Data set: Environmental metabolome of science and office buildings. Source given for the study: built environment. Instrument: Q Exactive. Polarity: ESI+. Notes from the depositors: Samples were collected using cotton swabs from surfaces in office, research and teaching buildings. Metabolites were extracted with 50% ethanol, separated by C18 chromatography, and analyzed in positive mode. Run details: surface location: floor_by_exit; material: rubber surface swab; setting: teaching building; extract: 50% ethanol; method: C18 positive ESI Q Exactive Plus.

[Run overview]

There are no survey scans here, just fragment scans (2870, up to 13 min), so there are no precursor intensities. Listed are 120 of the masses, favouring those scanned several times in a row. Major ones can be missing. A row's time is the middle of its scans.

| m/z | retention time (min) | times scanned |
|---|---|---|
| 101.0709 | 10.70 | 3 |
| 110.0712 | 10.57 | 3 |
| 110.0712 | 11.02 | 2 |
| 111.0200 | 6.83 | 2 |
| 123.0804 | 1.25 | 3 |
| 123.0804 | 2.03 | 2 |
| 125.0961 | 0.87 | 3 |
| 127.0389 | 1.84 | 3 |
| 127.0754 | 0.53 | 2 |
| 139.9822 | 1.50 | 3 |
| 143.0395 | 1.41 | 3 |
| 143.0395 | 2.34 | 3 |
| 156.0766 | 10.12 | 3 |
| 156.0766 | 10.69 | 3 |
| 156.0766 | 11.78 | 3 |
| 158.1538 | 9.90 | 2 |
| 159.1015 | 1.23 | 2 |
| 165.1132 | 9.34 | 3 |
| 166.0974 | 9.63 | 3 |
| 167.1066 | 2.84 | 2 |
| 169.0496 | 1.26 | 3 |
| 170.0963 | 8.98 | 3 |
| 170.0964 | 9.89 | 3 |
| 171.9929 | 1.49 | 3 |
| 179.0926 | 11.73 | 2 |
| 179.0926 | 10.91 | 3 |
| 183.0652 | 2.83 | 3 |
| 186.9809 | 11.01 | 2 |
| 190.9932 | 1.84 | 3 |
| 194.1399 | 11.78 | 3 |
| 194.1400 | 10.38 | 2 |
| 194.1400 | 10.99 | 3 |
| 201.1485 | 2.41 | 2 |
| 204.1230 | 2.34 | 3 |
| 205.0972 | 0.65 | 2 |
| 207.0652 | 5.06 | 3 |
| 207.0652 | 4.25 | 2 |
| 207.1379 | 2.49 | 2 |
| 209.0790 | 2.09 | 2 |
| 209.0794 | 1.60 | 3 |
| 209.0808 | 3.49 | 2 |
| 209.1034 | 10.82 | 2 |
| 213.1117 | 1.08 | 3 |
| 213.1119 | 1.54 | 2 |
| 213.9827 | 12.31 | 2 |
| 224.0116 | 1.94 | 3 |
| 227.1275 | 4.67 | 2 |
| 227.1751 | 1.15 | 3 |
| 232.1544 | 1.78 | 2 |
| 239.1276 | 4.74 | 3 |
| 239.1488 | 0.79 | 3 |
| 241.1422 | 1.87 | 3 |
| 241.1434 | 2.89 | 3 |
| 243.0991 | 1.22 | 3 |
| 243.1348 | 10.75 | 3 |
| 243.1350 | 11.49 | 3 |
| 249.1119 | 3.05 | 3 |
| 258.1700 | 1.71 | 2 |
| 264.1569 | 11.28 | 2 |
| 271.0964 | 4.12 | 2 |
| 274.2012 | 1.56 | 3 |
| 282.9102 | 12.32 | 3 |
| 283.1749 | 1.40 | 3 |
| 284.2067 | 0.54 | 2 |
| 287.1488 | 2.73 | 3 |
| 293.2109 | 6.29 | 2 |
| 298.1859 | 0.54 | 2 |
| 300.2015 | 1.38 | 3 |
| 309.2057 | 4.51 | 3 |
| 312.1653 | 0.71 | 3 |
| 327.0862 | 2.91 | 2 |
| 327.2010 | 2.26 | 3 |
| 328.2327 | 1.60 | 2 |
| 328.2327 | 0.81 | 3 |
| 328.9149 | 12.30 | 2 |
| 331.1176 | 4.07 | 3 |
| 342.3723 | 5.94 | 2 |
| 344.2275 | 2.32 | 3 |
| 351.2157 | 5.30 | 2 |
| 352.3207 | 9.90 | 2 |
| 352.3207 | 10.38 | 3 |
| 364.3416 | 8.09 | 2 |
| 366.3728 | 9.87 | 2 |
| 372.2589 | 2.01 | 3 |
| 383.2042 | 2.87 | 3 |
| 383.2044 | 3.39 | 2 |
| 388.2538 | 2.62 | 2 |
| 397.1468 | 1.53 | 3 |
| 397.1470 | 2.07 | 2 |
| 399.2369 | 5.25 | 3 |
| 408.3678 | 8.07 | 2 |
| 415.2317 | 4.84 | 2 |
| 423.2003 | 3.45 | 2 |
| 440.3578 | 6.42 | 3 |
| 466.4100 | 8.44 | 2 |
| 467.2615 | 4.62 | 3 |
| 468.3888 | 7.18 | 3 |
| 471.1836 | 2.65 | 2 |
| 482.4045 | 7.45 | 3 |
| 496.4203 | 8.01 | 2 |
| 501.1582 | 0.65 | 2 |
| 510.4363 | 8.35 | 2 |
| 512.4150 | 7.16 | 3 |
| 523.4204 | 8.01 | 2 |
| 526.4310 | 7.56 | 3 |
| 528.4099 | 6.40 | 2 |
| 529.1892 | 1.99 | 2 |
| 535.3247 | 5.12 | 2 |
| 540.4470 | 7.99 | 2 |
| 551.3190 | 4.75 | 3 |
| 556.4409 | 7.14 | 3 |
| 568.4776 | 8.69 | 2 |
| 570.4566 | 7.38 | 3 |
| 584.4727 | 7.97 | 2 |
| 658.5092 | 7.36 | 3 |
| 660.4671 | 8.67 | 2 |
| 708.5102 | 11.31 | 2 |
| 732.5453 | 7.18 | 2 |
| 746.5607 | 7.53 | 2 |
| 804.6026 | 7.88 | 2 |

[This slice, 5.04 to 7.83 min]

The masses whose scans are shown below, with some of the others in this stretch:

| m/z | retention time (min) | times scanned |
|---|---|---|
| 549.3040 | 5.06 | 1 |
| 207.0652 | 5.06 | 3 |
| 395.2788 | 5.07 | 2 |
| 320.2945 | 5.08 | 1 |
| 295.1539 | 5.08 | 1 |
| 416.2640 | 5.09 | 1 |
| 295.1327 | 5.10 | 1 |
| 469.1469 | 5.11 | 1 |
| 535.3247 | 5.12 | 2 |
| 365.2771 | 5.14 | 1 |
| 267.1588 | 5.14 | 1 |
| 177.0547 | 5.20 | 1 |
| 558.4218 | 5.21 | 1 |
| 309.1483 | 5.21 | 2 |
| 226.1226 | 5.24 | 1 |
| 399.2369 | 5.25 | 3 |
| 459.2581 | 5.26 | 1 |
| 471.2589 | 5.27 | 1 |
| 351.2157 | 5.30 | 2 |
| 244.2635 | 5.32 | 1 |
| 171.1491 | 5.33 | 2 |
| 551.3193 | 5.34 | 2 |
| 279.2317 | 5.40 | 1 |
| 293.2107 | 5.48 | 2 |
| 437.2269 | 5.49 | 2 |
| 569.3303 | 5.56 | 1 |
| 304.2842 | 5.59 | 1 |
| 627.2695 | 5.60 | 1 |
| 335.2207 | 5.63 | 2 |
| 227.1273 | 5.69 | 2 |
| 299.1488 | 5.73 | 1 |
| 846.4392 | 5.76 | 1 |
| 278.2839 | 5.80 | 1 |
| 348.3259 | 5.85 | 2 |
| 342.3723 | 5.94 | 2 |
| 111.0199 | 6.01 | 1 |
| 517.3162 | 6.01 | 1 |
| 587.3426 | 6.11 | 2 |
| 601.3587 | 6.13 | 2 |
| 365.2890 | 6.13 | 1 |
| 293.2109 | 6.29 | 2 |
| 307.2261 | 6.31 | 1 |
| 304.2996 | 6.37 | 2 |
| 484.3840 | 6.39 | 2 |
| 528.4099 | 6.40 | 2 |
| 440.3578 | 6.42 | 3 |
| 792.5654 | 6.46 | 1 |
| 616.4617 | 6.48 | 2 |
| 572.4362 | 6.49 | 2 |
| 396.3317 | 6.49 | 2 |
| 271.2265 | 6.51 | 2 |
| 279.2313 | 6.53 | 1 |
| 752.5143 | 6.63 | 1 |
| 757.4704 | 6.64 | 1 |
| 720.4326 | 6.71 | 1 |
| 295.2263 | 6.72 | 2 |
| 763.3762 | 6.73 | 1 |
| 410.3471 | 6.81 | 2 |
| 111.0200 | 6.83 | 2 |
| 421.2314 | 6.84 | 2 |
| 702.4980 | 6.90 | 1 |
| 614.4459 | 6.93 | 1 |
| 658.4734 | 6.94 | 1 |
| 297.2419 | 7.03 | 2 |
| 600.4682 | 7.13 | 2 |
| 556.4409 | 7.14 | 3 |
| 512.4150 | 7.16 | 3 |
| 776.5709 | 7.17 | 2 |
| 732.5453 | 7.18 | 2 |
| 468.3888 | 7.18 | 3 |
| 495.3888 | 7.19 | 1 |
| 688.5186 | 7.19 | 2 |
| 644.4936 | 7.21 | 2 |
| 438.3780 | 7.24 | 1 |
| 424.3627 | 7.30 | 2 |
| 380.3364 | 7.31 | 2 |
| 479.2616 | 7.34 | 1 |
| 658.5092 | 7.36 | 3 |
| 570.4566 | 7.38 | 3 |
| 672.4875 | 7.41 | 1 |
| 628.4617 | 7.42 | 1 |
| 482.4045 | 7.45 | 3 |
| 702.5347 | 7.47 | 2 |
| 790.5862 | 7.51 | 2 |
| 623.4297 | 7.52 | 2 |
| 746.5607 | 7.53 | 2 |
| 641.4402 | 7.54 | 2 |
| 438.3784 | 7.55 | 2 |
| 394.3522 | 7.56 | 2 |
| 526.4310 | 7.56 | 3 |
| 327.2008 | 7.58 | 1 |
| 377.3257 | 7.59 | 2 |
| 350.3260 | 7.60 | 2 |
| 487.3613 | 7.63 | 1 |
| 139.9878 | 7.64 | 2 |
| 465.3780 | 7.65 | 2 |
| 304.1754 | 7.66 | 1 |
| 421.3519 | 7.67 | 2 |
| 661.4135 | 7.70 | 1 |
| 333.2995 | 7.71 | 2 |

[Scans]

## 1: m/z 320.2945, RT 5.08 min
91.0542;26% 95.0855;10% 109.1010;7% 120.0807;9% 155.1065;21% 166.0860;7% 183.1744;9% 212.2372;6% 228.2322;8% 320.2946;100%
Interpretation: Ion formula C21H38NO+; adduct and structure open. (p = 0.94).
Peak assignments:
m/z 91.0542 C7H7+
m/z 95.0855 C7H11+
m/z 109.1010 C8H13+
m/z 120.0807 C8H10N+
m/z 183.1744 C12H23O+
m/z 212.2372 C14H30N+
m/z 228.2322 C14H30NO+ (loss of C7H8)
m/z 320.2946 C21H38NO+ (precursor)
Structure candidates for C21H38NO [M]+, most likely first:
benzyl-(2-hydroxydodecyl)-dimethylazanium, CCCCCCCCCCC(O)C[N+](C)(C)Cc1ccccc1 (0.18)
none of these (0.82)

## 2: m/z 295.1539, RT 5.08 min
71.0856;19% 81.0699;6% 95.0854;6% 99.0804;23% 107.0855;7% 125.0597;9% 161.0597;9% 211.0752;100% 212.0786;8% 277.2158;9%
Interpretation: Likely formula C16H22O5 ([M+H]+, ion C16H23O5+). (p = 0.86).
Peak assignments:
m/z 71.0856 C5H11+
m/z 81.0699 C6H9+
m/z 95.0854 C7H11+
m/z 99.0804 C6H11O+
m/z 107.0855 C8H11+
m/z 125.0597 C7H9O2+
m/z 161.0597 C10H9O2+
m/z 211.0752 C14H11O2+

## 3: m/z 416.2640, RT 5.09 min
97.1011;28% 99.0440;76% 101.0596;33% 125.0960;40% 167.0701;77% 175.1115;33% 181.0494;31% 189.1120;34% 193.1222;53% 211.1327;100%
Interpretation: Likely formula C21H34O7 ([M+NH4]+, ion C21H38NO7+). (p = 0.88).
Peak assignments:
m/z 97.1011 C7H13+
m/z 99.0440 C5H7O2+
m/z 101.0596 C5H9O2+
m/z 125.0960 C8H13O+
m/z 167.0701 C9H11O3+
m/z 175.1115 C12H15O+
m/z 181.0494 C9H9O4+
m/z 189.1120 C9H17O4+
m/z 193.1222 C12H17O2+
m/z 211.1327 C12H19O3+

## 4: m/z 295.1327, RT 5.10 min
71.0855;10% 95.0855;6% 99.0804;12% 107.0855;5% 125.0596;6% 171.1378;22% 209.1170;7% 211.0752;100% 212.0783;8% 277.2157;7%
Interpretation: Tentative composition C19H19O3+. (p = 0.56).
Peak assignments:
m/z 71.0855 C5H11+
m/z 95.0855 C7H11+
m/z 99.0804 C6H11O+
m/z 107.0855 C8H11+
m/z 125.0596 C7H9O2+
m/z 211.0752 C14H11O2+ (loss of C5H8O)

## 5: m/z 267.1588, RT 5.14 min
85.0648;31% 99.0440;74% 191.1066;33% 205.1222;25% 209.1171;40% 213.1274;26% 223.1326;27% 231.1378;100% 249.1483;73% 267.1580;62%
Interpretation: Ion formula C15H23O4+; adduct and structure open. (p = 1.00).
Peak assignments:
m/z 85.0648 C5H9O+
m/z 99.0440 C5H7O2+
m/z 191.1066 C12H15O2+ (loss of C3H8O2)
m/z 205.1222 C13H17O2+ (loss of C2H6O2)
m/z 209.1171 C12H17O3+ (loss of C3H6O)
m/z 213.1274 C15H17O+ (loss of 3 H2O)
m/z 223.1326 C13H19O3+ (loss of C2H4O)
m/z 231.1378 C15H19O2+ (loss of 2 H2O)
m/z 249.1483 C15H21O3+ (loss of H2O)
m/z 267.1580 C15H23O4+ (precursor)

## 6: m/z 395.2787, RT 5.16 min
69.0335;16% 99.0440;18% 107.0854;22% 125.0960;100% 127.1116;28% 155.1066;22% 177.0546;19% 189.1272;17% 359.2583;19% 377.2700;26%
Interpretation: Ion formula C23H39O5+; adduct and structure open. (p = 0.98).
Peak assignments:
m/z 69.0335 C4H5O+
m/z 99.0440 C5H7O2+
m/z 107.0854 C8H11+
m/z 125.0960 C8H13O+
m/z 127.1116 C8H15O+
m/z 155.1066 C9H15O2+
m/z 177.0546 C10H9O3+
m/z 189.1272 C13H17O+
m/z 359.2583 C23H35O3+ (loss of 2 H2O)

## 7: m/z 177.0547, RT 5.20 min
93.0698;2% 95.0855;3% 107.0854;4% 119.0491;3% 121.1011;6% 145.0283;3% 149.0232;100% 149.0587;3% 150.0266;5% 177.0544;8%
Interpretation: Ion formula C10H9O3+; adduct and structure open. (p = 0.96).
Peak assignments:
m/z 149.0232 C8H5O3+ (loss of C2H4)
m/z 177.0544 C10H9O3+ (precursor)
Structure candidates for C10H10O4 [M+H-H2O]+, most likely first:
Monoethyl phthalate, CCOC(=O)c1ccccc1C(=O)O (0.19)
none of these (0.81)

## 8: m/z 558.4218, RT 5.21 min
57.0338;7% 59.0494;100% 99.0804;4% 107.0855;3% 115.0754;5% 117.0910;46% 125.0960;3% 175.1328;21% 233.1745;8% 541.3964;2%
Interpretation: Best structure, with high confidence: PPG (9), CC(O)COC(C)COC(C)COC(C)COC(C)COC(C)COC(C)COC(C)COC(C)CO (C27H56O10, [M+NH4]+). (p = 0.91). Likely class: Organooxygen compounds.
Peak assignments:
m/z 57.0338 C3H5O+
m/z 59.0494 C3H7O+
m/z 115.0754 C6H11O2+
m/z 117.0910 C6H13O2+
m/z 175.1328 C9H19O3+
m/z 233.1745 C12H25O4+
Structure candidates for C27H56O10 [M+NH4]+, most likely first:
PPG (9), CC(O)COC(C)COC(C)COC(C)COC(C)COC(C)COC(C)COC(C)COC(C)CO (0.91)
none of these (0.09)

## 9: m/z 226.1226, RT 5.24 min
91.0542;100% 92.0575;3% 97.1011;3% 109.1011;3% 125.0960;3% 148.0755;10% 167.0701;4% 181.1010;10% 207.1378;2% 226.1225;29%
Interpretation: Ion formula C15H16NO+; adduct and structure open. (p = 1.00).
Peak assignments:
m/z 91.0542 C7H7+
m/z 148.0755 C9H10NO+ (loss of C6H6)
m/z 181.1010 C14H13+ (loss of CH3NO)
m/z 226.1225 C15H16NO+ (precursor)

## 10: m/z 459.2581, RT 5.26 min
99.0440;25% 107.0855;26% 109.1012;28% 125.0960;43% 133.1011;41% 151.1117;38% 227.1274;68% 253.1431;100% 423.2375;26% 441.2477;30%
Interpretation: Ion formula C23H39O9+; adduct and structure open. (p = 0.96).
Peak assignments:
m/z 99.0440 C5H7O2+
m/z 107.0855 C8H11+
m/z 109.1012 C8H13+
m/z 125.0960 C8H13O+
m/z 133.1011 C10H13+
m/z 151.1117 C10H15O+
m/z 227.1274 C12H19O4+
m/z 253.1431 C14H21O4+
m/z 423.2375 C23H35O7+ (loss of 2 H2O)
m/z 441.2477 C23H37O8+ (loss of H2O)

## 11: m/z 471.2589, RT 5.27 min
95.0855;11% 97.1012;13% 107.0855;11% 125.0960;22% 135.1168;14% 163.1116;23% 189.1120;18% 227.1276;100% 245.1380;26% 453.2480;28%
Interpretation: Tentative composition C24H39O9+. (p = 0.89).
Peak assignments:
m/z 95.0855 C7H11+
m/z 97.1012 C7H13+
m/z 107.0855 C8H11+
m/z 125.0960 C8H13O+
m/z 135.1168 C10H15+
m/z 163.1116 C11H15O+
m/z 189.1120 C9H17O4+
m/z 227.1276 C12H19O4+
m/z 245.1380 C12H21O5+
m/z 453.2480 C24H37O8+ (loss of H2O)

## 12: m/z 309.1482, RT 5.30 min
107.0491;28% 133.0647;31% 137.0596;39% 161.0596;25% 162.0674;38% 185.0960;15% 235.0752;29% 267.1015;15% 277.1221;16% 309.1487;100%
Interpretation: Ion formula C20H21O3+; adduct and structure open. (p = 0.98).
Peak assignments:
m/z 107.0491 C7H7O+
m/z 133.0647 C9H9O+
m/z 137.0596 C8H9O2+
m/z 161.0596 C10H9O2+
m/z 162.0674 C10H10O2+•
m/z 185.0960 C13H13O+
m/z 235.0752 C16H11O2+ (loss of C4H10O)
m/z 267.1015 C17H15O3+ (loss of C3H6)
m/z 277.1221 C19H17O2+ (loss of CH4O)
m/z 309.1487 C20H21O3+ (precursor)

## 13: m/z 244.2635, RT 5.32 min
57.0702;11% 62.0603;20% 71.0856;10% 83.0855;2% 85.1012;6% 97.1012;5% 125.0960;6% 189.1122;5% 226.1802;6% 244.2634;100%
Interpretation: Likely formula C15H33NO ([M+H]+, ion C15H34NO+). (p = 0.97).
Peak assignments:
m/z 57.0702 C4H9+
m/z 62.0603 C2H8NO+
m/z 71.0856 C5H11+
m/z 83.0855 C6H11+
m/z 85.1012 C6H13+
m/z 97.1012 C7H13+
m/z 244.2634 C15H34NO+ (precursor)
Structure candidates for C15H33NO [M+H]+, most likely first:
2-(tridecan-2-ylamino)ethanol, CCCCCCCCCCCC(C)NCCO (0.23)
none of these (0.77)

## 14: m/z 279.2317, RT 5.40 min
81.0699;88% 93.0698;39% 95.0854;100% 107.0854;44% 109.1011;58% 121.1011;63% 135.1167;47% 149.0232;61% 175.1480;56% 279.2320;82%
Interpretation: Ion formula C18H31O2+; adduct and structure open. (p = 1.00).
Peak assignments:
m/z 81.0699 C6H9+
m/z 93.0698 C7H9+
m/z 95.0854 C7H11+
m/z 107.0854 C8H11+
m/z 109.1011 C8H13+
m/z 121.1011 C9H13+
m/z 135.1167 C10H15+
m/z 175.1480 C13H19+
m/z 279.2320 C18H31O2+ (precursor)

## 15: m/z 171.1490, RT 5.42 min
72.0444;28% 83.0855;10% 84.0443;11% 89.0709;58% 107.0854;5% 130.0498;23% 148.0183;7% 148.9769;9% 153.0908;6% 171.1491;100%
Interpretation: Likely formula C9H18N2O ([M+H]+, ion C9H19N2O+). (p = 0.90).
Peak assignments:
m/z 72.0444 C3H6NO+ (loss of C6H13N)
m/z 83.0855 C6H11+ (loss of C3H8N2O)
m/z 84.0443 C4H6NO+ (loss of C5H13N)
m/z 89.0709 C3H9N2O+ (loss of C6H10)
m/z 107.0854 C8H11+
m/z 171.1491 C9H19N2O+ (precursor)
Structure candidates for C9H18N2O [M+H]+, most likely first:
3-Cyclohexyl-1,1-dimethylurea, CN(C)C(=O)NC1CCCCC1 (0.14)
none of these (0.86)

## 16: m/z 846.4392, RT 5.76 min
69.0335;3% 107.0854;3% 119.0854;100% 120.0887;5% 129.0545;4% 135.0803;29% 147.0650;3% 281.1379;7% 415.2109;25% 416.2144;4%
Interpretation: Fragments with one fitting formula: 135.0803 C9H11O+, 119.0854 C9H11+. Formula: undetermined. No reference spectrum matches.

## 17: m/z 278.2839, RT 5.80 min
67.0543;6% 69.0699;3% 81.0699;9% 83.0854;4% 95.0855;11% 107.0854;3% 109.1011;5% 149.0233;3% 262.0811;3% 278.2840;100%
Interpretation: Likely formula C19H35N ([M+H]+, ion C19H36N+). (p = 0.85).
Peak assignments:
m/z 67.0543 C5H7+
m/z 69.0699 C5H9+
m/z 81.0699 C6H9+
m/z 83.0854 C6H11+
m/z 95.0855 C7H11+
m/z 107.0854 C8H11+
m/z 109.1011 C8H13+
m/z 278.2840 C19H36N+ (precursor)
Structure candidates for C19H35N [M+H]+, most likely first:
277D 2,5-Pyrrolidine trans, C=CCCCCCCCC1CCC(CCCCC=C)N1 (0.15)
none of these (0.85)

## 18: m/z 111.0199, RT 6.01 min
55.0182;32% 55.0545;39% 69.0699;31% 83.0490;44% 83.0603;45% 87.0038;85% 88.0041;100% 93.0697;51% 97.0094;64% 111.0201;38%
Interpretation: Fragments with one fitting formula: 55.0182 C3H3O+. Formula: undetermined. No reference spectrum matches.

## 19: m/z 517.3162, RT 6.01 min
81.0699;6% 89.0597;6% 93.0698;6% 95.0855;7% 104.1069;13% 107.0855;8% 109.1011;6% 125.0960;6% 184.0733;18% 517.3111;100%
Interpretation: Fragments with one fitting formula: 125.0960 C8H13O+, 109.1011 C8H13+, 107.0855 C8H11+, 104.1069 C5H14NO+, 95.0855 C7H11+, 93.0698 C7H9+, 89.0597 C4H9O2+, 81.0699 C6H9+. Possible markers: 104.1069 (choline), 89.0597 (polyethylene glycol unit). Formula: undetermined. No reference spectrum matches.

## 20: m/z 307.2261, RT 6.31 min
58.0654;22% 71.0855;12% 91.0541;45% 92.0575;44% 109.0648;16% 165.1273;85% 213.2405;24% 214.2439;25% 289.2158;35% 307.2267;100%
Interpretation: Tentative composition C19H31O3+. (p = 0.63).
Peak assignments:
m/z 71.0855 C5H11+
m/z 91.0541 C7H7+
m/z 109.0648 C7H9O+
m/z 165.1273 C11H17O+
m/z 289.2158 C19H29O2+ (loss of H2O)
m/z 307.2267 C19H31O3+ (precursor)
Structure candidates for C19H30O3 [M+H]+, most likely first:
9-(3-methyl-5-pentylfuran-2-yl)non-8-enoic acid, CCCCCc1cc(C)c(C=CCCCCCCC(=O)O)o1 (0.31)
none of these (0.69)

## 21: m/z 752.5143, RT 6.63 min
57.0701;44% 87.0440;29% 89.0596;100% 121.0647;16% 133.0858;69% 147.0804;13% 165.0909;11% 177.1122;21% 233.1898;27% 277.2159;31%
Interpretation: Tentatively CC(C)(C)CC(C)(C)c1ccc(OCCOCCOCCOCCOCCOCCOCCOCCOCCOCCOCCOCCO)cc1 (C38H70O13, [M+NH4]+). (p = 0.57). Likely class: Benzene and substituted derivatives.
Peak assignments:
m/z 57.0701 C4H9+
m/z 87.0440 C4H7O2+
m/z 89.0596 C4H9O2+
m/z 121.0647 C8H9O+
m/z 133.0858 C6H13O3+
m/z 147.0804 C10H11O+
m/z 165.0909 C10H13O2+
m/z 177.1122 C8H17O4+
m/z 233.1898 C16H25O+
m/z 277.2159 C18H29O2+
Structure candidates for C38H70O13 [M+NH4]+, most likely first:
CC(C)(C)CC(C)(C)c1ccc(OCCOCCOCCOCCOCCOCCOCCOCCOCCOCCOCCOCCO)cc1 (0.57)
CCCCCCCCc1ccc(OCCOCCOCCOCCOCCOCCOCCOCCOCCOCCOCCOCCO)cc1 (0.08)
none of these (0.35)

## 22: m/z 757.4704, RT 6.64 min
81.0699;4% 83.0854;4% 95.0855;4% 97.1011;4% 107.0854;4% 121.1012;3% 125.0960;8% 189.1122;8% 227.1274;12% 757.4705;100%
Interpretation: Elutes with scan 21, and the two masses fit one molecule, C38H70O13, as [M+NH4]+ there and [M+Na]+ here. The ion is then C38H70NaO13+.
Peak assignments:
m/z 81.0699 C6H9+
m/z 83.0854 C6H11+
m/z 95.0855 C7H11+
m/z 97.1011 C7H13+
m/z 107.0854 C8H11+
m/z 121.1012 C9H13+
m/z 125.0960 C8H13O+
m/z 189.1122 C9H17O4+
m/z 227.1274 C12H19O4+
m/z 757.4705 C38H70NaO13+ (precursor)

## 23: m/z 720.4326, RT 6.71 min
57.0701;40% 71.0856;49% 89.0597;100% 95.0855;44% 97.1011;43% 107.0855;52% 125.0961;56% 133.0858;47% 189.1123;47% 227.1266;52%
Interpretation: Fragments with one fitting formula: 133.0858 C6H13O3+, 125.0961 C8H13O+, 107.0855 C8H11+, 97.1011 C7H13+, 95.0855 C7H11+, 89.0597 C4H9O2+, 71.0856 C5H11+, 57.0701 C4H9+. Possible markers: 133.0858 (polyethylene glycol unit), 89.0597 (polyethylene glycol unit). Tentative formulas, best first: C39H62NO11+ 0.26. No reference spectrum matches.

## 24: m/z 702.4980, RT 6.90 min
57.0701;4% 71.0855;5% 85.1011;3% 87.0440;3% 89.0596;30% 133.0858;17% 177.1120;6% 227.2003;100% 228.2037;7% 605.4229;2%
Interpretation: Likely CCCCCCCCCCCC(=O)OCCOCCOCCOCCOCCOCCOCCOCCOCCOCCOCCO or a close isomer (C34H68O13, [M+NH4]+). (p = 0.74). Likely class: Fatty Acyls.
Peak assignments:
m/z 57.0701 C4H9+
m/z 71.0855 C5H11+
m/z 89.0596 C4H9O2+
m/z 133.0858 C6H13O3+
m/z 177.1120 C8H17O4+
m/z 227.2003 C14H27O2+

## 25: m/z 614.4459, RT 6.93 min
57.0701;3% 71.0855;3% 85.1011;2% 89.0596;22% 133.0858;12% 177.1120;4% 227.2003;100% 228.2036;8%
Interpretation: Tentatively CCCCCCCCCCCC(=O)OCCOCCOCCOCCOCCOCCOCCOCCOCCO or a related isomer (C30H60O11, [M+NH4]+). (p = 0.61). Likely class: Fatty Acyls.
Peak assignments:
m/z 89.0596 C4H9O2+
m/z 133.0858 C6H13O3+
m/z 177.1120 C8H17O4+
m/z 227.2003 C14H27O2+

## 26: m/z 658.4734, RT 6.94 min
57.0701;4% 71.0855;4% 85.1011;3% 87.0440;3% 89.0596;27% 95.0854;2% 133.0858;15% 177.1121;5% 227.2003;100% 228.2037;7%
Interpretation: Tentatively CCCCCCCCCCCC(=O)OCCOCCOCCOCCOCCOCCOCCOCCOCCOCCO or a related isomer (C32H64O12, [M+NH4]+). (p = 0.68). Likely class: Fatty Acyls.
Peak assignments:
m/z 57.0701 C4H9+
m/z 71.0855 C5H11+
m/z 89.0596 C4H9O2+
m/z 133.0858 C6H13O3+
m/z 177.1121 C8H17O4+
m/z 227.2003 C14H27O2+

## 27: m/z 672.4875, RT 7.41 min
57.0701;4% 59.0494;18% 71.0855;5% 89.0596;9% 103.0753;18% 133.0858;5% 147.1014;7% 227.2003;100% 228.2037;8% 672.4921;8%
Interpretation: Tentatively CCCCCCCCCCCC(=O)OCCOCCOCCOCCOCCOCCOCCOCCOCCOCCOC or a related isomer (C33H66O12, [M+NH4]+). (p = 0.69). Likely class: Fatty Acyls.
Peak assignments:
m/z 59.0494 C3H7O+
m/z 71.0855 C5H11+
m/z 89.0596 C4H9O2+
m/z 103.0753 C5H11O2+
m/z 133.0858 C6H13O3+
m/z 147.1014 C7H15O3+
m/z 227.2003 C14H27O2+
m/z 672.4921 C33H70NO12+ (precursor)

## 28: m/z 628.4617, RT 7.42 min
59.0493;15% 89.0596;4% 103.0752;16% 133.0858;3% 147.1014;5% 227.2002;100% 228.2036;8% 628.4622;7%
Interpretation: Tentatively CCCCCCCCCCCC(=O)OCCOCCOCCOCCOCCOCCOCCOCCOCCOC or a related isomer (C31H62O11, [M+NH4]+). (p = 0.65).
Peak assignments:
m/z 59.0493 C3H7O+
m/z 89.0596 C4H9O2+
m/z 103.0752 C5H11O2+
m/z 147.1014 C7H15O3+
m/z 227.2002 C14H27O2+
m/z 628.4622 C31H66NO11+ (precursor)

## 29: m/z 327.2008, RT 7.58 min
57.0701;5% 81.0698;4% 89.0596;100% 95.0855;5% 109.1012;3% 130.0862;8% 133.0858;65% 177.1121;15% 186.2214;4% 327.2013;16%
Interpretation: Likely heptaethylene glycol, OCCOCCOCCOCCOCCOCCOCCO or a close isomer (C14H30O8, [M+H]+). (p = 0.78).
Peak assignments:
m/z 57.0701 C4H9+
m/z 81.0698 C6H9+
m/z 89.0596 C4H9O2+
m/z 95.0855 C7H11+
m/z 133.0858 C6H13O3+
m/z 177.1121 C8H17O4+
m/z 327.2013 C14H31O8+ (precursor)
Structure candidates for C14H30O8 [M+H]+, most likely first:
heptaethylene glycol, OCCOCCOCCOCCOCCOCCOCCO (0.33)
none of these (0.67)

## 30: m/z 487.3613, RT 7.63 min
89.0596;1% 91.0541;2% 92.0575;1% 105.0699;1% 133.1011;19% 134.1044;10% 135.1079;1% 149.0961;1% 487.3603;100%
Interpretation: Tentative composition C25H52NaO7+. This ion alone may not settle the call. (p = 0.60).
Peak assignments:
m/z 91.0541 C7H7+
m/z 133.1011 C10H13+
m/z 487.3603 C25H52NaO7+ (precursor)

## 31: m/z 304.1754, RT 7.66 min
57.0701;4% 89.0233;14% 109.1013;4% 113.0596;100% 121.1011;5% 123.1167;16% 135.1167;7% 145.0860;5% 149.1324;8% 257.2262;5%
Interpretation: Likely formula C14H22O6 ([M+NH4]+, ion C14H26NO6+). (p = 0.89).
Peak assignments:
m/z 57.0701 C4H9+
m/z 89.0233 C3H5O3+
m/z 109.1013 C8H13+
m/z 113.0596 C6H9O2+
m/z 121.1011 C9H13+
m/z 123.1167 C9H15+
m/z 135.1167 C10H15+
m/z 145.0860 C7H13O3+
m/z 149.1324 C11H17+
Structure candidates for C14H22O6 [M+NH4]+, most likely first:
C=C(C)C(=O)OCCOCCOCCOC(=O)C(=C)C (0.44)
C=C(C)C(=O)OCCOC(=O)C(=O)OCCCCCC (in silico) (0.03)
none of these (0.53)

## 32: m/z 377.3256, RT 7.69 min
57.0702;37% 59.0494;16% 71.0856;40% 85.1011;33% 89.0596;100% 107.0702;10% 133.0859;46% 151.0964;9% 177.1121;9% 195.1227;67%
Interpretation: Tentatively 2-[2-[2-(2-tridecoxyethoxy)ethoxy]ethoxy]ethanol, CCCCCCCCCCCCCOCCOCCOCCOCCO or a related isomer (C21H44O5, [M+H]+). (p = 0.58). Likely class: Organooxygen compounds.
Peak assignments:
m/z 57.0702 C4H9+
m/z 59.0494 C3H7O+
m/z 71.0856 C5H11+
m/z 85.1011 C6H13+
m/z 107.0702 C4H11O3+
m/z 151.0964 C6H15O4+
m/z 195.1227 C8H19O5+

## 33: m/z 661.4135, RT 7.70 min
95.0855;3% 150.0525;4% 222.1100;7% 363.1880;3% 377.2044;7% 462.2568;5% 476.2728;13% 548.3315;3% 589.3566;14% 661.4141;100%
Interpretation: Likely formula C33H58N4O8 ([M+Na]+, ion C33H58N4NaO8+). (p = 0.82). Likely class: Peptidomimetics.
Peak assignments:
m/z 95.0855 C7H11+
m/z 150.0525 C6H9NNaO2+
m/z 222.1100 C10H17NNaO3+
m/z 377.2044 C18H30N2NaO5+
m/z 462.2568 C22H37N3NaO6+
m/z 476.2728 C23H39N3NaO6+
m/z 589.3566 C29H50N4NaO7+ (loss of C4H8O)
m/z 661.4141 C33H58N4NaO8+ (precursor)
Structure candidates for C33H58N4O8 [M+Na]+, most likely first:
Sporidesmolide-I, CC(C)CC1N=C(O)C(C(C)C)N=C(O)C(C(C)C)OC(=O)C(CC(C)C)N(C)C(=O)C(C(C)C)N=C(O)C(C(C)C)OC1=O (0.15)
CC(C)CC1NC(=O)C(C(C)C)NC(=O)CC(C)COC(=O)C(CC(C)C)N(C)C(=O)C(C(C)C)NC(=O)C(C(C)C)OC1=O (0.14)
none of these (0.71)

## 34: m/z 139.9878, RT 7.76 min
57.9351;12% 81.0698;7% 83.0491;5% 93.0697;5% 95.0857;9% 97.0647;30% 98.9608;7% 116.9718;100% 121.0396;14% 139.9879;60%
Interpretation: Reads as inorganic or metal-containing ion. This scan alone may not settle the call. (p = 0.78)

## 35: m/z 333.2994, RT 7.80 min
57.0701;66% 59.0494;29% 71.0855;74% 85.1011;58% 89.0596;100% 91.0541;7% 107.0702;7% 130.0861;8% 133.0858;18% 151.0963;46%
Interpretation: Tentatively 2-[2-(2-tridecoxyethoxy)ethoxy]ethanol, CCCCCCCCCCCCCOCCOCCOCCO or a related isomer (C19H40O4, [M+H]+). (p = 0.55). Likely class: Organooxygen compounds.
Peak assignments:
m/z 57.0701 C4H9+
m/z 59.0494 C3H7O+
m/z 71.0855 C5H11+
m/z 85.1011 C6H13+
m/z 91.0541 C7H7+
m/z 107.0702 C4H11O3+
m/z 151.0963 C6H15O4+

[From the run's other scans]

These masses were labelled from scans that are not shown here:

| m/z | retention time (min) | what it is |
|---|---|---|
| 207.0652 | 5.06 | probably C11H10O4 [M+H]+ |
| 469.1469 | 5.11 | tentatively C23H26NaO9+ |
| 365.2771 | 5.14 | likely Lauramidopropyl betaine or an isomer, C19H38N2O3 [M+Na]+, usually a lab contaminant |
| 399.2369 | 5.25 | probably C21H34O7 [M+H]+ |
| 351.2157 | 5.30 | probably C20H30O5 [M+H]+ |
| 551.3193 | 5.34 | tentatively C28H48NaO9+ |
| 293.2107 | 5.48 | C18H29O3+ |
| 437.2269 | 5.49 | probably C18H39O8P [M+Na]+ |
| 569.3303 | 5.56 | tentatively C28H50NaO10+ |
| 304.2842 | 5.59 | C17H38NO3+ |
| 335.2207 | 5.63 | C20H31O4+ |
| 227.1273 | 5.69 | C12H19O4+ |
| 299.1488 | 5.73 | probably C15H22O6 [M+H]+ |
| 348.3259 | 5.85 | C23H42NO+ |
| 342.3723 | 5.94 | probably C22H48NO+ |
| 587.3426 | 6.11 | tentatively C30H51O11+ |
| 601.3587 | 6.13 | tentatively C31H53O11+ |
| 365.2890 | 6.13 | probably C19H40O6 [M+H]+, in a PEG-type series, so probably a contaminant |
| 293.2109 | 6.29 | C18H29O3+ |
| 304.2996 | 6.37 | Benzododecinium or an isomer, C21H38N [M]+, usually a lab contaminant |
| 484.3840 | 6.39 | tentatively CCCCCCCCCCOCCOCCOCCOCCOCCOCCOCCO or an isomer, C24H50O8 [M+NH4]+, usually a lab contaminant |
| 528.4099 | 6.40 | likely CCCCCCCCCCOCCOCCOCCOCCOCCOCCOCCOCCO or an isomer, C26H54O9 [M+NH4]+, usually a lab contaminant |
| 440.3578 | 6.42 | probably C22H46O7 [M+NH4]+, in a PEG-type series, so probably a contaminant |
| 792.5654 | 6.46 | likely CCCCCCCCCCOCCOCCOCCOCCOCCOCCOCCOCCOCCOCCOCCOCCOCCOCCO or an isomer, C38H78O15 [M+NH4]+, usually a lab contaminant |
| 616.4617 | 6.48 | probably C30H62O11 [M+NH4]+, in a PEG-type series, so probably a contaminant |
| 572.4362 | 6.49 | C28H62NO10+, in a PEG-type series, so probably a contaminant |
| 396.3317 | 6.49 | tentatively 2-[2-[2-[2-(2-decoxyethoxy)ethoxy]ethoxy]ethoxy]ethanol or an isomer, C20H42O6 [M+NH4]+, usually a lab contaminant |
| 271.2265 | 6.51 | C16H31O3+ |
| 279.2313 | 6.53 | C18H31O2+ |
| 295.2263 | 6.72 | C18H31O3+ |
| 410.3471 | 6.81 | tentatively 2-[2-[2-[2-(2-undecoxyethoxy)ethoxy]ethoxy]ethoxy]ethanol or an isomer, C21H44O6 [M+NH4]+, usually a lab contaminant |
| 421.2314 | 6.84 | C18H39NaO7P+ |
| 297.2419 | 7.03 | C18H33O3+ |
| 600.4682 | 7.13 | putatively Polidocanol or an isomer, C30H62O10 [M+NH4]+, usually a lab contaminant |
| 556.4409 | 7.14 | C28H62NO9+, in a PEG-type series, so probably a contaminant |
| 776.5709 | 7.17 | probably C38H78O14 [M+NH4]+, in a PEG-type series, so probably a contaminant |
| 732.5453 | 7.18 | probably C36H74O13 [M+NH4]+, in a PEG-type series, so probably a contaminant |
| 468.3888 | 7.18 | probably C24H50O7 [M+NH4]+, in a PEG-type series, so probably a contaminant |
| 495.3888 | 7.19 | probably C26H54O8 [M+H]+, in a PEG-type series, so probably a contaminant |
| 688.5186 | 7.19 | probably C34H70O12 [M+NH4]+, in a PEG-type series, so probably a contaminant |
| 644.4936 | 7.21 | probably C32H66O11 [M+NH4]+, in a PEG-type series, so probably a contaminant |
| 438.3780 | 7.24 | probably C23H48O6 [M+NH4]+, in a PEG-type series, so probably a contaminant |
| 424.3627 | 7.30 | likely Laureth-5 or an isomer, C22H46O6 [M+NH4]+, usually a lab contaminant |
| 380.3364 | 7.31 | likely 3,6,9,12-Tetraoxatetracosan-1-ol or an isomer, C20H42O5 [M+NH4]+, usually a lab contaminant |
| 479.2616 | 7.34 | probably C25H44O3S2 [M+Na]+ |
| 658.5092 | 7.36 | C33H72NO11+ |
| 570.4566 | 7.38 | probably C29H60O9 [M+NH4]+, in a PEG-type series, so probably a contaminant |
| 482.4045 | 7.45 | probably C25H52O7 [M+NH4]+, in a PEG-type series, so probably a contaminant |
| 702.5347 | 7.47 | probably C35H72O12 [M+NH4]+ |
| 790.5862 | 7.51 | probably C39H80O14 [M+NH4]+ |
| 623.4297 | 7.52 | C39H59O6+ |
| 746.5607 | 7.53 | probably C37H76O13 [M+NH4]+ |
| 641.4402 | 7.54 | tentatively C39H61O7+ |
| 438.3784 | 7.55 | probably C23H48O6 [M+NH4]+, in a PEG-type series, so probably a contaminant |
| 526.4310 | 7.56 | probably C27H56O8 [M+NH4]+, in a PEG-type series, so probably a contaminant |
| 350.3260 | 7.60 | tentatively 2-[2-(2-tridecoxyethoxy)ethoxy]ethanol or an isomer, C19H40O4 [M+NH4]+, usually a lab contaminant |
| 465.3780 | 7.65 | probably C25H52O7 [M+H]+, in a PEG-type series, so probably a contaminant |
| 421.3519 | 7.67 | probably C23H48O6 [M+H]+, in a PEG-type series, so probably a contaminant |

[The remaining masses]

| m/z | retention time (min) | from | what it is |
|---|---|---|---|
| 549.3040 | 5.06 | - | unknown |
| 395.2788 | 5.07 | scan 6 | C23H39O5+ |
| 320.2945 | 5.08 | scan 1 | C21H38NO+ |
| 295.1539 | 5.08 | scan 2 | probably C16H22O5 [M+H]+ |
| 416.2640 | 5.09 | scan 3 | probably C21H34O7 [M+NH4]+ |
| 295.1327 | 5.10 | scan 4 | tentatively C19H19O3+ |
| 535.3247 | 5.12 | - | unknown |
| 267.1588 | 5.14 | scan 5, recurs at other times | C15H23O4+ (perhaps background, or a peak's tail) |
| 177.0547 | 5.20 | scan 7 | C10H9O3+ |
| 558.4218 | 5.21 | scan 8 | PPG (9), C27H56O10 [M+NH4]+, usually a lab contaminant |
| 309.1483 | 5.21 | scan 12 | C20H21O3+ |
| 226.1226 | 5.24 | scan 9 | C15H16NO+ |
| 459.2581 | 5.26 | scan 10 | C23H39O9+ |
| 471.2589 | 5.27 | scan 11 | tentatively C24H39O9+ |
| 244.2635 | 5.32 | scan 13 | probably C15H33NO [M+H]+ |
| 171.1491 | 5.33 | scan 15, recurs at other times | probably C9H18N2O [M+H]+ (perhaps background, or a peak's tail) |
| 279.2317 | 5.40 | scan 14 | C18H31O2+ |
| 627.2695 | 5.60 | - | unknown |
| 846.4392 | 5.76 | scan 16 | unknown |
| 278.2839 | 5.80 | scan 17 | probably C19H35N [M+H]+ |
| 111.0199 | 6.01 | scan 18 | unknown |
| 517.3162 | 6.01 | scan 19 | unknown |
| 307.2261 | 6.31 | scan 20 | tentatively C19H31O3+ |
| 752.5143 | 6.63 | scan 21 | tentatively CC(C)(C)CC(C)(C)c1ccc(OCCOCCOCCOCCOCCOCCOCCOCCOCCOCCOCCOCCO)cc1, C38H70O13 [M+NH4]+, usually a lab contaminant |
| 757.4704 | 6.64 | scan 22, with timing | probably [M+Na]+ of the molecule that gives 752.5143 (C38H70O13), usually a lab contaminant |
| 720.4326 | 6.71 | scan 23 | unknown |
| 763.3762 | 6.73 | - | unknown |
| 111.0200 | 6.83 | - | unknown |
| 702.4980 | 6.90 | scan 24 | likely CCCCCCCCCCCC(=O)OCCOCCOCCOCCOCCOCCOCCOCCOCCOCCOCCO or an isomer, C34H68O13 [M+NH4]+, usually a lab contaminant |
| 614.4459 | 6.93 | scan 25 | tentatively CCCCCCCCCCCC(=O)OCCOCCOCCOCCOCCOCCOCCOCCOCCO or an isomer, C30H60O11 [M+NH4]+, usually a lab contaminant |
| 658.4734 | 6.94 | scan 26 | tentatively CCCCCCCCCCCC(=O)OCCOCCOCCOCCOCCOCCOCCOCCOCCOCCO or an isomer, C32H64O12 [M+NH4]+, usually a lab contaminant |
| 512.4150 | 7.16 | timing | probably [M+NH4]+ of the molecule that gives 495.3888 (C26H54O8), in a PEG-type series, so probably a contaminant |
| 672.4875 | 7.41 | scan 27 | tentatively CCCCCCCCCCCC(=O)OCCOCCOCCOCCOCCOCCOCCOCCOCCOCCOC or an isomer, C33H66O12 [M+NH4]+, usually a lab contaminant |
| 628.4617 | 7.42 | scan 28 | tentatively CCCCCCCCCCCC(=O)OCCOCCOCCOCCOCCOCCOCCOCCOCCOC or an isomer, C31H62O11 [M+NH4]+, usually a lab contaminant |
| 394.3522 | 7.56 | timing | probably [M+NH4]+ of the molecule that gives 377.3257 (C21H44O5), usually a lab contaminant |
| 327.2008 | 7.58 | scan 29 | likely heptaethylene glycol or an isomer, C14H30O8 [M+H]+, usually a lab contaminant |
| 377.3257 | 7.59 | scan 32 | tentatively 2-[2-[2-(2-tridecoxyethoxy)ethoxy]ethoxy]ethanol or an isomer, C21H44O5 [M+H]+, usually a lab contaminant |
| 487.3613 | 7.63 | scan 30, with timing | probably [M+Na]+ of the molecule that gives 465.3780 (C25H52O7), in a PEG-type series, so probably a contaminant |
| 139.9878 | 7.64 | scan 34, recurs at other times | probably an inorganic or metal-containing ion (perhaps background, or a peak's tail) |
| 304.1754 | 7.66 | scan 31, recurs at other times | probably C14H22O6 [M+NH4]+ (perhaps background, or a peak's tail) |
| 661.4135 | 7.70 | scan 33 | probably C33H58N4O8 [M+Na]+ |
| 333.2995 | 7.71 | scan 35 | tentatively 2-[2-(2-tridecoxyethoxy)ethoxy]ethanol or an isomer, C19H40O4 [M+H]+, usually a lab contaminant |

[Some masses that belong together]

- At 6.63 min, 2 masses probably come from one molecule, tentatively CC(C)(C)CC(C)(C)c1ccc(OCCOCCOCCOCCOCCOCCOCCOCCOCCOCCOCCOCCO)cc1 (C38H70O13), usually a lab contaminant: 752.5143 [M+NH4]+ and 757.4704 [M+Na]+.
- At 7.19 min, 2 masses probably come from one molecule, C26H54O8, in a PEG-type series, so probably a contaminant: 495.3888 [M+H]+ and 512.4150 [M+NH4]+.
- At 7.59 min, 2 masses probably come from one molecule, tentatively 2-[2-[2-(2-tridecoxyethoxy)ethoxy]ethoxy]ethanol or an isomer (C21H44O5), usually a lab contaminant: 377.3257 [M+H]+ and 394.3522 [M+NH4]+.
- At 7.65 min, 2 masses probably come from one molecule, C25H52O7, in a PEG-type series, so probably a contaminant: 465.3780 [M+H]+ and 487.3613 [M+Na]+.